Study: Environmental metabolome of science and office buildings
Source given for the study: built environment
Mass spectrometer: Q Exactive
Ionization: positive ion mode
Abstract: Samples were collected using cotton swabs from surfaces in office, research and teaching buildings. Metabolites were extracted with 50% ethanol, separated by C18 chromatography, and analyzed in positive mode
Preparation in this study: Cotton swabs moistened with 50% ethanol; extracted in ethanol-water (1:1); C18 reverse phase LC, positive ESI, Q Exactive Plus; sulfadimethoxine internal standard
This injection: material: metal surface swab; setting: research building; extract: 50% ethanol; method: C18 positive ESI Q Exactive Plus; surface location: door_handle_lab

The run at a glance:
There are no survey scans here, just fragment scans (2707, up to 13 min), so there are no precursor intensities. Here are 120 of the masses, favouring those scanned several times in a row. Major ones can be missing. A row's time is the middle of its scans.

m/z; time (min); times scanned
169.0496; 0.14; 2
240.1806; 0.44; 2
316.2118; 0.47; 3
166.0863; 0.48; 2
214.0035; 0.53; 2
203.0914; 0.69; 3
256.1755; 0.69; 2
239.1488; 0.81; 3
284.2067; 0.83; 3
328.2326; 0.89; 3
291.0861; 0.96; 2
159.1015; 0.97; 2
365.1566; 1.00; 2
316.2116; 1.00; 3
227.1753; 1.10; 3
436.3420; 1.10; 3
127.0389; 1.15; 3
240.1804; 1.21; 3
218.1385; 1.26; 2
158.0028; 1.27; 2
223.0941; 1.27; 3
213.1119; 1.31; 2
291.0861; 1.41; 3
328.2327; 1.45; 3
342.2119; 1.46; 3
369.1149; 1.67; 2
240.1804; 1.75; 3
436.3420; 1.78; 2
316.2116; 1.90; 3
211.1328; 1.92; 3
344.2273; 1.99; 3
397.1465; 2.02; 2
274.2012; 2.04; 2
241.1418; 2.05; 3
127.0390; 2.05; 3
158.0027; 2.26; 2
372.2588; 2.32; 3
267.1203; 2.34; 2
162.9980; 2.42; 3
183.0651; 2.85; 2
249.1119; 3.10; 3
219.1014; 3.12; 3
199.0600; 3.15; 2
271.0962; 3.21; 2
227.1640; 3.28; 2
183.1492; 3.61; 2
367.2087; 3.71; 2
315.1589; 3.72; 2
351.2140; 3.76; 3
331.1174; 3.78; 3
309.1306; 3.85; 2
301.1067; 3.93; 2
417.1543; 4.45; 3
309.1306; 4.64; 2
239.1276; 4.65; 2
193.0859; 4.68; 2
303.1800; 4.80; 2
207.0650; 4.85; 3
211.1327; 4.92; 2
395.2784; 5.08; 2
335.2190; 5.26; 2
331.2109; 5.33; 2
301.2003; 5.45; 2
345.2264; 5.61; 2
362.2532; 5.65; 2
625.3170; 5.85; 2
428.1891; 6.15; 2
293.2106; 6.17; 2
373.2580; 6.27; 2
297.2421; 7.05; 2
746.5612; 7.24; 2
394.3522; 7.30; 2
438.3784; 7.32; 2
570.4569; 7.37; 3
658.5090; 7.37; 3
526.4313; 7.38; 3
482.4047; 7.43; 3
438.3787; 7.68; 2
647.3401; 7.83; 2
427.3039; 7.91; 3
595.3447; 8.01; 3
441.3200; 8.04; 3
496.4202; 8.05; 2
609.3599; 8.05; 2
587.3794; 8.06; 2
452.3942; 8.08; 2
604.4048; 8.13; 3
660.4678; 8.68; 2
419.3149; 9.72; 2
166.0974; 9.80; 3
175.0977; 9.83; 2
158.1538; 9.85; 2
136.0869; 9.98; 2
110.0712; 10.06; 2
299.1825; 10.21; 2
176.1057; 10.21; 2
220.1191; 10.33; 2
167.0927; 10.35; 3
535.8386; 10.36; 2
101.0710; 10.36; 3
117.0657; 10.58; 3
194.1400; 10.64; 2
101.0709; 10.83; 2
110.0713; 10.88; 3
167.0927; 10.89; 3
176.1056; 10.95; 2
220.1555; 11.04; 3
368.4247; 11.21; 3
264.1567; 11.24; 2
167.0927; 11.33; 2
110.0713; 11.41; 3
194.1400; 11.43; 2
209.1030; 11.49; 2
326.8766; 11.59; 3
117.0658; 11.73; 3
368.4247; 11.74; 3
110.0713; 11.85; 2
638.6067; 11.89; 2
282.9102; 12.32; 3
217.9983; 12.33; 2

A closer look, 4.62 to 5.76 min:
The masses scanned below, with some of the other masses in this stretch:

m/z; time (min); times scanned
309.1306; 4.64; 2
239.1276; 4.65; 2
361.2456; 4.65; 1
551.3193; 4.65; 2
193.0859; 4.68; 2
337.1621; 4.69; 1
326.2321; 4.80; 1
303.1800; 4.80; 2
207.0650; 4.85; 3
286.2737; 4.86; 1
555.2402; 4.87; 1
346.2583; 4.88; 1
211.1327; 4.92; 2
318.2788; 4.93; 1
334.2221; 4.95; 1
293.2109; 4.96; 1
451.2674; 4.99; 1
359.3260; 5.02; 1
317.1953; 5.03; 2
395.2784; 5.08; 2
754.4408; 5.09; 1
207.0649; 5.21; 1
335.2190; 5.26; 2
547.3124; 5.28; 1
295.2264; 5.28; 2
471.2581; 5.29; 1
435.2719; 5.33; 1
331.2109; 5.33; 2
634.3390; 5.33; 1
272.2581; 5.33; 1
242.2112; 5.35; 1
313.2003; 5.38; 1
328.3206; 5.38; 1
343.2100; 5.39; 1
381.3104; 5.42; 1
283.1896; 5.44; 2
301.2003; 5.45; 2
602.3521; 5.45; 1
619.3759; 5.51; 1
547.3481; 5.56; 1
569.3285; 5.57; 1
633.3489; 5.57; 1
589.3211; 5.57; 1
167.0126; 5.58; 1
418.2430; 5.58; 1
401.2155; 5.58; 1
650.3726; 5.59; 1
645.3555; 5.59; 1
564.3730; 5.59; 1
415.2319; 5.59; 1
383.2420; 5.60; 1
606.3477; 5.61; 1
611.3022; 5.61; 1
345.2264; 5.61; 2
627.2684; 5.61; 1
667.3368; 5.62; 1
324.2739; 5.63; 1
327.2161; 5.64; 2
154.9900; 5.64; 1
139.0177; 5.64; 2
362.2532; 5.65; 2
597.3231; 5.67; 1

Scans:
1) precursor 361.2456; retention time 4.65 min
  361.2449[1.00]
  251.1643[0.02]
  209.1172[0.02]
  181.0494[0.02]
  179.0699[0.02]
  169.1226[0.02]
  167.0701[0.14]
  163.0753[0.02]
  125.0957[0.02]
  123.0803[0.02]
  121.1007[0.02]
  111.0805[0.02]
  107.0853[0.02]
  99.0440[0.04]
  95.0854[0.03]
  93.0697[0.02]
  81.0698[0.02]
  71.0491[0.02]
Low-mass fragments fit 169.1226 C10H17O2+, 125.0957 C8H13O+, 123.0803 C8H11O+, 121.1007 C9H13+, 111.0805 C7H11O+, 107.0853 C8H11+, 99.0440 C5H7O2+, 95.0854 C7H11+, 93.0697 C7H9+, 81.0698 C6H9+, 71.0491 C4H7O+. No confident formula. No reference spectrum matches.

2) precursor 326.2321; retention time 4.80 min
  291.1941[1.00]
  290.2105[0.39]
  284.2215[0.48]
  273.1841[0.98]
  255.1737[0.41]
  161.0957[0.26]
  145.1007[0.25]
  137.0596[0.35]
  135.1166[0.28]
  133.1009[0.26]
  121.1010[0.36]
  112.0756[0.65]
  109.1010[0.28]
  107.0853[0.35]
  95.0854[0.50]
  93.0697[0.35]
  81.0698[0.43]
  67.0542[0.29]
Composition C18H32NO4+; not identified further.
Peak assignments: 290.2105: C18H28NO2+ (2 H2O lost); 284.2215: C16H30NO3+ (C2H2O lost); 273.1841: C18H25O2+ (2 H2O + NH3 lost); 255.1737: C18H23O+; 161.0957: C11H13O+; 145.1007: C11H13+; 137.0596: C8H9O2+; 135.1166: C10H15+; 133.1009: C10H13+; 121.1010: C9H13+; 112.0756: C6H10NO+; 109.1010: C8H13+; 107.0853: C8H11+; 95.0854: C7H11+; 93.0697: C7H9+; 81.0698: C6H9+; 67.0542: C5H7+

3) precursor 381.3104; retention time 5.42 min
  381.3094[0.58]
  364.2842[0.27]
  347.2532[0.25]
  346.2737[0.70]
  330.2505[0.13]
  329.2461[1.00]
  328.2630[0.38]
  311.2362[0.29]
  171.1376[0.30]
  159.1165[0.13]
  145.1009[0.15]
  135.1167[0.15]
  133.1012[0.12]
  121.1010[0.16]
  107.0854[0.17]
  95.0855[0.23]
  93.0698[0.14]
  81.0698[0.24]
Tentative composition C22H41N2O3+. The call may need more than this one scan.
Peak assignments: 381.3094: C22H41N2O3+ (precursor); 364.2842: C22H38NO3+ (NH3 lost); 346.2737: C22H36NO2+ (H2O + NH3 lost); 328.2630: C22H34NO+ (2 H2O + NH3 lost); 171.1376: C10H19O2+; 159.1165: C12H15+; 145.1009: C11H13+; 135.1167: C10H15+; 133.1012: C10H13+; 121.1010: C9H13+; 107.0854: C8H11+; 95.0855: C7H11+; 93.0698: C7H9+; 81.0698: C6H9+

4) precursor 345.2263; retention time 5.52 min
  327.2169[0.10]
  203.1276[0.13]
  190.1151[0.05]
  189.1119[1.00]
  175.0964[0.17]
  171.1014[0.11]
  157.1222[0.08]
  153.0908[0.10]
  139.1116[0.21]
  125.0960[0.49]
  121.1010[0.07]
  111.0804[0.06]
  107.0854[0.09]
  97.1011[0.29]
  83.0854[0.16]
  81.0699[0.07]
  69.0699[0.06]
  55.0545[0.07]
Likely formula C18H32O6 ([M+H]+, ion C18H33O6+). Likely class: Fatty Acyls.
Peak assignments: 327.2169: C18H31O5+ (H2O lost); 203.1276: C10H19O4+; 189.1119: C9H17O4+; 175.0964: C8H15O4+; 171.1014: C9H15O3+; 157.1222: C9H17O2+; 153.0908: C9H13O2+; 139.1116: C9H15O+; 125.0960: C8H13O+; 121.1010: C9H13+; 111.0804: C7H11O+; 107.0854: C8H11+; 97.1011: C7H13+; 83.0854: C6H11+; 81.0699: C6H9+; 69.0699: C5H9+; 55.0545: C4H7+

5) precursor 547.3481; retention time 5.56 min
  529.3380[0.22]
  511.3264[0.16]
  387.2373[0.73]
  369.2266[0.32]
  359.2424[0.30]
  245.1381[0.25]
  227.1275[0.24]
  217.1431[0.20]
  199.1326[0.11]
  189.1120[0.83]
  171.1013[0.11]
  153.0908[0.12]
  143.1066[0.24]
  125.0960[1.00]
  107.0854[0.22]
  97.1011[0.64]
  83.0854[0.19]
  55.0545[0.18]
Likely formula C28H50O10 ([M+H]+, ion C28H51O10+).
Peak assignments: 529.3380: C28H49O9+ (H2O lost); 511.3264: C28H47O8+ (2 H2O lost); 387.2373: C20H35O7+; 369.2266: C20H33O6+; 359.2424: C19H35O6+; 245.1381: C12H21O5+; 227.1275: C12H19O4+; 217.1431: C11H21O4+; 199.1326: C11H19O3+; 189.1120: C9H17O4+; 171.1013: C9H15O3+; 153.0908: C9H13O2+; 143.1066: C8H15O2+; 125.0960: C8H13O+; 107.0854: C8H11+; 97.1011: C7H13+; 83.0854: C6H11+; 55.0545: C4H7+

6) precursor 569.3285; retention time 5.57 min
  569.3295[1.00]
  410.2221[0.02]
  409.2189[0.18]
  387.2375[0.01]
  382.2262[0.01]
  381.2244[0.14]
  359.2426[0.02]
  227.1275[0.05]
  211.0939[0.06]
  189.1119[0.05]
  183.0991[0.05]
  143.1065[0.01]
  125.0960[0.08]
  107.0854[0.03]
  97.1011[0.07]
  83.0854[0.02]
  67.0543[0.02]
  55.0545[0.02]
Appears at about the same time as scan 5, and the two masses fit one molecule, C28H50O10, as [M+H]+ there and [M+Na]+ here. That would make the ion C28H50NaO10+.
Peak assignments: 569.3295: C28H50NaO10+ (precursor); 409.2189: C20H34NaO7+; 387.2375: C20H35O7+; 381.2244: C19H34NaO6+; 359.2426: C19H35O6+; 227.1275: C12H19O4+; 211.0939: C9H16NaO4+; 189.1119: C9H17O4+; 183.0991: C8H16NaO3+; 143.1065: C8H15O2+; 125.0960: C8H13O+; 107.0854: C8H11+; 97.1011: C7H13+; 83.0854: C6H11+; 67.0543: C5H7+; 55.0545: C4H7+

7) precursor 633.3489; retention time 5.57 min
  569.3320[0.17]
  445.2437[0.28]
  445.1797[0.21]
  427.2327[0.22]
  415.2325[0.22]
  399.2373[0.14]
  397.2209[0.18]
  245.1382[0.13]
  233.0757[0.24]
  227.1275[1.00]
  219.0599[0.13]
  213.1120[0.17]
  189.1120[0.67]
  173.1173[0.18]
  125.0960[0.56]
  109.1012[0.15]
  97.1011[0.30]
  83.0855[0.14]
Tentative composition C31H53O13+. Another ion of the same compound would help confirm this.
Peak assignments: 569.3320: C30H49O10+ (CH2O2 + H2O lost); 445.2437: C22H37O9+; 427.2327: C22H35O8+; 415.2325: C21H35O8+; 399.2373: C21H35O7+; 397.2209: C21H33O7+; 245.1382: C12H21O5+; 227.1275: C12H19O4+; 213.1120: C11H17O4+; 189.1120: C9H17O4+; 173.1173: C9H17O3+; 125.0960: C8H13O+; 109.1012: C8H13+; 97.1011: C7H13+; 83.0855: C6H11+

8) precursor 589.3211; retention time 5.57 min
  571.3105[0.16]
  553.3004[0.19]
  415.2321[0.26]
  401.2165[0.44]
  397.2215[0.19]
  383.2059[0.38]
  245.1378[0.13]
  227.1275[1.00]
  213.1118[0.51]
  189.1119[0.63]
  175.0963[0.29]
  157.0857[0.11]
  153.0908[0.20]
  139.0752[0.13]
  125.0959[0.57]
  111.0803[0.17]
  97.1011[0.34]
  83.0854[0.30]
Composition C29H49O12+; not identified further. Likely class: Glycerolipids.
Peak assignments: 571.3105: C29H47O11+ (H2O lost); 553.3004: C29H45O10+ (2 H2O lost); 415.2321: C21H35O8+; 401.2165: C20H33O8+; 397.2215: C21H33O7+; 383.2059: C20H31O7+; 245.1378: C12H21O5+; 227.1275: C12H19O4+; 213.1118: C11H17O4+; 189.1119: C9H17O4+; 175.0963: C8H15O4+; 157.0857: C8H13O3+; 153.0908: C9H13O2+; 139.0752: C8H11O2+; 125.0959: C8H13O+; 111.0803: C7H11O+; 97.1011: C7H13+; 83.0854: C6H11+

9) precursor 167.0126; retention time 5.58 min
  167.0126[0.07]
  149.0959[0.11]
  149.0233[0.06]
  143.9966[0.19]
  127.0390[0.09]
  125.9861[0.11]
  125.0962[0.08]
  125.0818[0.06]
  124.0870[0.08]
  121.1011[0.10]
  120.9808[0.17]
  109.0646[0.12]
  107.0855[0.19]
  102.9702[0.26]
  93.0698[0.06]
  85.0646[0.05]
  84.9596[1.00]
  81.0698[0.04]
Reads as calcium adduct ion (CaC5H7N2O2+).

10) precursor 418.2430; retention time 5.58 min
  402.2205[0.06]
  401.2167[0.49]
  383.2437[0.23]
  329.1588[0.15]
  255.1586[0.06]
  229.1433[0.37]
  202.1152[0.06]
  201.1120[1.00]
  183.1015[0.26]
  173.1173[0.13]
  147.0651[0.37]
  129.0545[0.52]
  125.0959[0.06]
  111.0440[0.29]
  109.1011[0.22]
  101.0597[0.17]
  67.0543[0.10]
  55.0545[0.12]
Composition C20H36NO8+; not identified further.
Peak assignments: 401.2167: C20H33O8+ (NH3 lost); 329.1588: C16H25O7+ (C4H11NO lost); 255.1586: C14H23O4+; 229.1433: C12H21O4+; 201.1120: C10H17O4+; 183.1015: C10H15O3+; 173.1173: C9H17O3+; 147.0651: C6H11O4+; 129.0545: C6H9O3+; 125.0959: C8H13O+; 111.0440: C6H7O2+; 109.1011: C8H13+; 101.0597: C5H9O2+; 67.0543: C5H7+; 55.0545: C4H7+

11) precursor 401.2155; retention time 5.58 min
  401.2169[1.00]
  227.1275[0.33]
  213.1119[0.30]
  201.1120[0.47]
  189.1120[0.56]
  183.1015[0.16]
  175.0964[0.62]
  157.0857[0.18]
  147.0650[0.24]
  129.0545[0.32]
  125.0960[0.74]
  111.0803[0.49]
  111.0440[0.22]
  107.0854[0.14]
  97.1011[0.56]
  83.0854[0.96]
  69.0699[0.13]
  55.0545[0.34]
Tentative composition C20H33O8+.
Peak assignments: 401.2169: C20H33O8+ (precursor); 227.1275: C12H19O4+; 213.1119: C11H17O4+; 201.1120: C10H17O4+; 189.1120: C9H17O4+; 183.1015: C10H15O3+; 175.0964: C8H15O4+; 157.0857: C8H13O3+; 147.0650: C6H11O4+; 129.0545: C6H9O3+; 125.0960: C8H13O+; 111.0803: C7H11O+; 111.0440: C6H7O2+; 107.0854: C8H11+; 97.1011: C7H13+; 83.0854: C6H11+; 69.0699: C5H9+; 55.0545: C4H7+

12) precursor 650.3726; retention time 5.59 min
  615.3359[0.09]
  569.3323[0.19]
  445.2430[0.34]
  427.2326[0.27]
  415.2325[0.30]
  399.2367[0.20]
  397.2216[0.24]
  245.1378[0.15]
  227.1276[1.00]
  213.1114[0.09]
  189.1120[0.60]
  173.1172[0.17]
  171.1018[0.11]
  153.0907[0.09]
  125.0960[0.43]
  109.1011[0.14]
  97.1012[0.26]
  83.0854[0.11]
Tentative composition C31H56NO13+.
Peak assignments: 615.3359: C31H51O12+ (H2O + NH3 lost); 569.3323: C30H49O10+; 445.2430: C22H37O9+; 427.2326: C22H35O8+; 415.2325: C21H35O8+; 399.2367: C21H35O7+; 397.2216: C21H33O7+; 245.1378: C12H21O5+; 227.1276: C12H19O4+; 213.1114: C11H17O4+; 189.1120: C9H17O4+; 173.1172: C9H17O3+; 171.1018: C9H15O3+; 153.0907: C9H13O2+; 125.0960: C8H13O+; 109.1011: C8H13+; 97.1012: C7H13+; 83.0854: C6H11+

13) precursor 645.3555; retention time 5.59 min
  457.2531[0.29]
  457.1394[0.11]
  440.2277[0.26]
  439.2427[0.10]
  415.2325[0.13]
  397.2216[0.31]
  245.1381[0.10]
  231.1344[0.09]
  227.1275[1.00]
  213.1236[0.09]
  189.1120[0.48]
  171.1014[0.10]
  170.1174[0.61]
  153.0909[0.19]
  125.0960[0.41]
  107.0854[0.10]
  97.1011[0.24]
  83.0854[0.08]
Low-mass fragments fit 171.1014 C9H15O3+, 170.1174 C9H16NO2+, 153.0909 C9H13O2+, 125.0960 C8H13O+, 107.0854 C8H11+, 97.1011 C7H13+, 83.0854 C6H11+. No confident formula. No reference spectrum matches.

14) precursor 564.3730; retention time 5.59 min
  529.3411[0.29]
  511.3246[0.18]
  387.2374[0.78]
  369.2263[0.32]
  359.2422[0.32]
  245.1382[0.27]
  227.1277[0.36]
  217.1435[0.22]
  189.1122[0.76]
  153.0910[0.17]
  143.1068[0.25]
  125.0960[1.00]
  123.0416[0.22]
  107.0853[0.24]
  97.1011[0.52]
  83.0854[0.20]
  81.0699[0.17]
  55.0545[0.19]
Elutes with scan 5, and the two masses fit one molecule, C28H50O10, as [M+H]+ there and [M+NH4]+ here. The ion is then C28H54NO10+.
Peak assignments: 511.3246: C28H47O8+ (2 H2O + NH3 lost); 387.2374: C20H35O7+; 359.2422: C19H35O6+; 245.1382: C12H21O5+; 227.1277: C12H19O4+; 217.1435: C11H21O4+; 189.1122: C9H17O4+; 153.0910: C9H13O2+; 143.1068: C8H15O2+; 125.0960: C8H13O+; 107.0853: C8H11+; 97.1011: C7H13+; 83.0854: C6H11+; 81.0699: C6H9+; 55.0545: C4H7+

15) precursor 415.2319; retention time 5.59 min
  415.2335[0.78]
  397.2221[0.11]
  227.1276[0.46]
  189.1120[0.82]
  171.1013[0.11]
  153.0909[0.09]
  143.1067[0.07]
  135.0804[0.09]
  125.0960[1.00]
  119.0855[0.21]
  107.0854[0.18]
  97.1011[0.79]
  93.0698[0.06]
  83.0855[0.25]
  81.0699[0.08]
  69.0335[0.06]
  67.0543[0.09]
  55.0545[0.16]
Composition C21H35O8+; not identified further.
Peak assignments: 415.2335: C21H35O8+ (precursor); 397.2221: C21H33O7+ (H2O lost); 227.1276: C12H19O4+; 189.1120: C9H17O4+; 171.1013: C9H15O3+; 153.0909: C9H13O2+; 143.1067: C8H15O2+; 135.0804: C9H11O+; 125.0960: C8H13O+; 119.0855: C9H11+; 107.0854: C8H11+; 97.1011: C7H13+; 93.0698: C7H9+; 83.0855: C6H11+; 81.0699: C6H9+; 69.0335: C4H5O+; 67.0543: C5H7+; 55.0545: C4H7+

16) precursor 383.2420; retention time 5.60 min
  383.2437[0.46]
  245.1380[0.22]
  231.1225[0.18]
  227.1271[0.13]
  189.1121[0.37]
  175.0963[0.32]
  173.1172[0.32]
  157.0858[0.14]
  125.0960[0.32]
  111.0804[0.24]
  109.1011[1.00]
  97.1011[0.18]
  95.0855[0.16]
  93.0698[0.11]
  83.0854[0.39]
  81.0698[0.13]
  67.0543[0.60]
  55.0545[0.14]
Tentative composition C21H35O6+. Another ion of the same compound would help confirm this.
Peak assignments: 383.2437: C21H35O6+ (precursor); 245.1380: C12H21O5+; 231.1225: C11H19O5+; 227.1271: C12H19O4+; 189.1121: C9H17O4+; 175.0963: C8H15O4+; 173.1172: C9H17O3+; 157.0858: C8H13O3+; 125.0960: C8H13O+; 111.0804: C7H11O+; 109.1011: C8H13+; 97.1011: C7H13+; 95.0855: C7H11+; 93.0698: C7H9+; 83.0854: C6H11+; 81.0698: C6H9+; 67.0543: C5H7+; 55.0545: C4H7+

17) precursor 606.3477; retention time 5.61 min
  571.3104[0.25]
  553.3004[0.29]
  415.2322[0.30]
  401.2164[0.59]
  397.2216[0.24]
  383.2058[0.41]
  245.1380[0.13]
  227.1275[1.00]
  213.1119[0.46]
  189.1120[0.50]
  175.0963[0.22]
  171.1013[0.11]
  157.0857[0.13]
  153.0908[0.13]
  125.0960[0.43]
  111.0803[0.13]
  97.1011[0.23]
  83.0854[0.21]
Tentative composition C29H52NO12+.
Peak assignments: 571.3104: C29H47O11+ (H2O + NH3 lost); 553.3004: C29H45O10+ (2 H2O + NH3 lost); 415.2322: C21H35O8+; 401.2164: C20H33O8+; 397.2216: C21H33O7+; 383.2058: C20H31O7+; 245.1380: C12H21O5+; 227.1275: C12H19O4+; 213.1119: C11H17O4+; 189.1120: C9H17O4+; 175.0963: C8H15O4+; 171.1013: C9H15O3+; 157.0857: C8H13O3+; 153.0908: C9H13O2+; 125.0960: C8H13O+; 111.0803: C7H11O+; 97.1011: C7H13+; 83.0854: C6H11+

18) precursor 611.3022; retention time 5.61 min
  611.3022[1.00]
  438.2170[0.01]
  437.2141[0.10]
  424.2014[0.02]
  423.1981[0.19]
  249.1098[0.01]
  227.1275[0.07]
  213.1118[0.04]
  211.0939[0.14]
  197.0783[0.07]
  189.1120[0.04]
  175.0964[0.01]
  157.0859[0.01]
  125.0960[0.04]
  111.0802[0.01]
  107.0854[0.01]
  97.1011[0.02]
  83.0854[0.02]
Tentative composition C29H48NaO12+.
Peak assignments: 611.3022: C29H48NaO12+ (precursor); 437.2141: C21H34NaO8+; 423.1981: C20H32NaO8+; 249.1098: C12H18NaO4+; 227.1275: C12H19O4+; 213.1118: C11H17O4+; 211.0939: C9H16NaO4+; 197.0783: C8H14NaO4+; 189.1120: C9H17O4+; 175.0964: C8H15O4+; 157.0859: C8H13O3+; 125.0960: C8H13O+; 111.0802: C7H11O+; 107.0854: C8H11+; 97.1011: C7H13+; 83.0854: C6H11+

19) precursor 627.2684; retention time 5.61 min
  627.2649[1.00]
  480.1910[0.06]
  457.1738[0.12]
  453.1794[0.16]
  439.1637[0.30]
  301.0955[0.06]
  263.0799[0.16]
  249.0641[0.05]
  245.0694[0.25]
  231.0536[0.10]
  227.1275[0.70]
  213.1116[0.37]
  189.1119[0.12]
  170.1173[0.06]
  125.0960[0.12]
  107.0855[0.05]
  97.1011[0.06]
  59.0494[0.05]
Low-mass fragments fit 170.1173 C9H16NO2+, 125.0960 C8H13O+, 107.0855 C8H11+, 97.1011 C7H13+, 59.0494 C3H7O+. No confident formula. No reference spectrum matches.

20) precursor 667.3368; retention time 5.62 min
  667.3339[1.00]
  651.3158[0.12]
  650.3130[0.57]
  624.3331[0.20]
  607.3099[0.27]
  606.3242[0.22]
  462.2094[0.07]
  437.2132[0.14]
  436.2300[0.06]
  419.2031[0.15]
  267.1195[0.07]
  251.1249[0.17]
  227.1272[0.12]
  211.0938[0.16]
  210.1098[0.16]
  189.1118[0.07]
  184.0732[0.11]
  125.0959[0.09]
Low-mass fragments fit 125.0959 C8H13O+. No confident formula. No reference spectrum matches.

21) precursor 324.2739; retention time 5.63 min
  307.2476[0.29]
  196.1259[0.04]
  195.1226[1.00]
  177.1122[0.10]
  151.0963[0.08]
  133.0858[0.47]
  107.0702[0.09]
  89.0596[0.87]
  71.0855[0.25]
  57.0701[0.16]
Tentatively CCCCCCCCOCCOCCOCCOCCO (C16H34O5, [M+NH4]+). Likely class: Organooxygen compounds.
Ranked candidates for C16H34O5 [M+NH4]+: CCCCCCCCOCCOCCOCCOCCO: 0.65; other: 0.35
Peak assignments: 307.2476: C16H35O5+ (NH3 lost); 195.1226: C8H19O5+; 177.1122: C8H17O4+; 151.0963: C6H15O4+; 133.0858: C6H13O3+; 107.0702: C4H11O3+; 89.0596: C4H9O2+; 71.0855: C5H11+; 57.0701: C4H9+

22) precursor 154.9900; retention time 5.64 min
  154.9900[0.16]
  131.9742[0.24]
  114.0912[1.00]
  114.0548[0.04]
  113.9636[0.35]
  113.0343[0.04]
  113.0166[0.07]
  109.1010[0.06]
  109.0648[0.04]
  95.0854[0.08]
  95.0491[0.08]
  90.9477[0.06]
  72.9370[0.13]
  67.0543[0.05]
Reads as iron adduct ion (FeC4H7N2O+). A better scan would help confirm this.

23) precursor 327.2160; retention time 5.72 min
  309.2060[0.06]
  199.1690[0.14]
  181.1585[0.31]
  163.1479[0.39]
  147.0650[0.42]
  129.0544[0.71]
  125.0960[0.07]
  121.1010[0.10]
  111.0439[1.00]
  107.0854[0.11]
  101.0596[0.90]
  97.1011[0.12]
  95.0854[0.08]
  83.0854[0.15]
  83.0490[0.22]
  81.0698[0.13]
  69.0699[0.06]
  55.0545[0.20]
Comes out with scan 4, and the two masses fit one molecule, C18H32O6, as [M+H]+ there and [M+H-H2O]+ here. That would make the ion C18H31O5+.
Peak assignments: 309.2060: C18H29O4+ (H2O lost); 181.1585: C12H21O+; 163.1479: C12H19+; 147.0650: C6H11O4+; 129.0544: C6H9O3+; 121.1010: C9H13+; 107.0854: C8H11+; 101.0596: C5H9O2+; 97.1011: C7H13+; 95.0854: C7H11+; 83.0854: C6H11+; 83.0490: C5H7O+; 81.0698: C6H9+; 69.0699: C5H9+; 55.0545: C4H7+

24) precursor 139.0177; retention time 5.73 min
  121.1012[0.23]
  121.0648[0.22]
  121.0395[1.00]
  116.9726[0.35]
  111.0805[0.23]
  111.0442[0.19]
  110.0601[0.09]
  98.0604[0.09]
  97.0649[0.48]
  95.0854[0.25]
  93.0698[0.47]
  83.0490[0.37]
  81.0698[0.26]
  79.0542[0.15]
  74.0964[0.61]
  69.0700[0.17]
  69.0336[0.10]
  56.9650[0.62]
No confident formula. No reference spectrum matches.

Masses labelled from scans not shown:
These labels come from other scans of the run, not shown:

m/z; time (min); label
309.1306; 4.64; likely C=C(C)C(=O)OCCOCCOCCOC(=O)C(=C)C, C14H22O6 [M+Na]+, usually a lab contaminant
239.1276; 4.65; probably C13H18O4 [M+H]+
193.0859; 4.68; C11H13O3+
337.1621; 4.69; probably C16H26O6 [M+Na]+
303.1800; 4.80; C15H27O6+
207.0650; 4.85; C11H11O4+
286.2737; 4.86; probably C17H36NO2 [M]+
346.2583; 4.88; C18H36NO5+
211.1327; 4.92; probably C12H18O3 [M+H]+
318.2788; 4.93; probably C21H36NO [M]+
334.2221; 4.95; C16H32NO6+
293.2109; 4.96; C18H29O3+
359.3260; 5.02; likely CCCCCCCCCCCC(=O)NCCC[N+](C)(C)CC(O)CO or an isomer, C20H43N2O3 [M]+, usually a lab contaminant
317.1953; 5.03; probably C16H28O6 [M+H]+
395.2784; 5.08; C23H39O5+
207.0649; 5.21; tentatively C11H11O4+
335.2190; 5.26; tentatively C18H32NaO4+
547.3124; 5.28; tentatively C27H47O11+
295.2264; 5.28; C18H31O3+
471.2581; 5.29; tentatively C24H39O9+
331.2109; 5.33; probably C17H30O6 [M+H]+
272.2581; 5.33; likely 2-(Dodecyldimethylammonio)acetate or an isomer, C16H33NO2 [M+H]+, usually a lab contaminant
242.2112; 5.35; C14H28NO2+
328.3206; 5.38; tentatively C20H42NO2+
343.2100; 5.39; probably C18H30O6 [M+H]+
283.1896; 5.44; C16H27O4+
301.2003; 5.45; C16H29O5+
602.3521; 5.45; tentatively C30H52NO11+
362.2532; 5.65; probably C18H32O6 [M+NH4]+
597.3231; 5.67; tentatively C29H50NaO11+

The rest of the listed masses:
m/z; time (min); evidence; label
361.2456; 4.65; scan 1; unassigned
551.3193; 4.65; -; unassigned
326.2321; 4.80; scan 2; C18H32NO4+
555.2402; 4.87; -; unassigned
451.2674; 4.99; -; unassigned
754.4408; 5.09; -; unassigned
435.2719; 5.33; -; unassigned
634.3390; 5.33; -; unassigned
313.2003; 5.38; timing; probably [M+H-H2O]+ of the molecule that gives 331.2109 (C17H30O6)
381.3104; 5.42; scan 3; tentatively C22H41N2O3+
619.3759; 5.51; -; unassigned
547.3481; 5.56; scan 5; probably C28H50O10 [M+H]+
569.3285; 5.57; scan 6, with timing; probably [M+Na]+ of the molecule that gives 547.3481 (C28H50O10)
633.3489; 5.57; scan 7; tentatively C31H53O13+
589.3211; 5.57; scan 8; C29H49O12+
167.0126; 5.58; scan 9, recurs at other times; probably a calcium adduct ion (perhaps background, or a peak's tail)
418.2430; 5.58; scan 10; C20H36NO8+
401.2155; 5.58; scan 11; tentatively C20H33O8+
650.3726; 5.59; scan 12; tentatively C31H56NO13+
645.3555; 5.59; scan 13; unassigned
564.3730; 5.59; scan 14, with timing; probably [M+NH4]+ of the molecule that gives 547.3481 (C28H50O10)
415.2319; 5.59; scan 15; C21H35O8+
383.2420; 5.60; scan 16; tentatively C21H35O6+
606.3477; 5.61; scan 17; tentatively C29H52NO12+
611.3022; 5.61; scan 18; tentatively C29H48NaO12+
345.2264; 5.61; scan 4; probably C18H32O6 [M+H]+
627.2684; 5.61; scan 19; unassigned
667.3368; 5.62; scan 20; unassigned
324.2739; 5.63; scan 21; tentatively CCCCCCCCOCCOCCOCCOCCO, C16H34O5 [M+NH4]+, usually a lab contaminant
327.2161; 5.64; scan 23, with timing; probably [M+H-H2O]+ of the molecule that gives 345.2264 (C18H32O6)
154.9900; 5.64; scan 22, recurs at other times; probably an iron adduct ion (perhaps background, or a peak's tail)
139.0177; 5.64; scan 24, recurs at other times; unassigned (perhaps background, or a peak's tail)

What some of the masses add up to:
- At 5.33 min, 2 masses probably come from one molecule, C17H30O6: 331.2109 [M+H]+ and 313.2003 [M+H-H2O]+.
- At 5.56 min, 3 masses probably come from one molecule, C28H50O10: 547.3481 [M+H]+, 569.3285 [M+Na]+ and 564.3730 [M+NH4]+.
- At 5.61 min, 2 masses probably come from one molecule, C18H32O6: 345.2264 [M+H]+ and 327.2161 [M+H-H2O]+.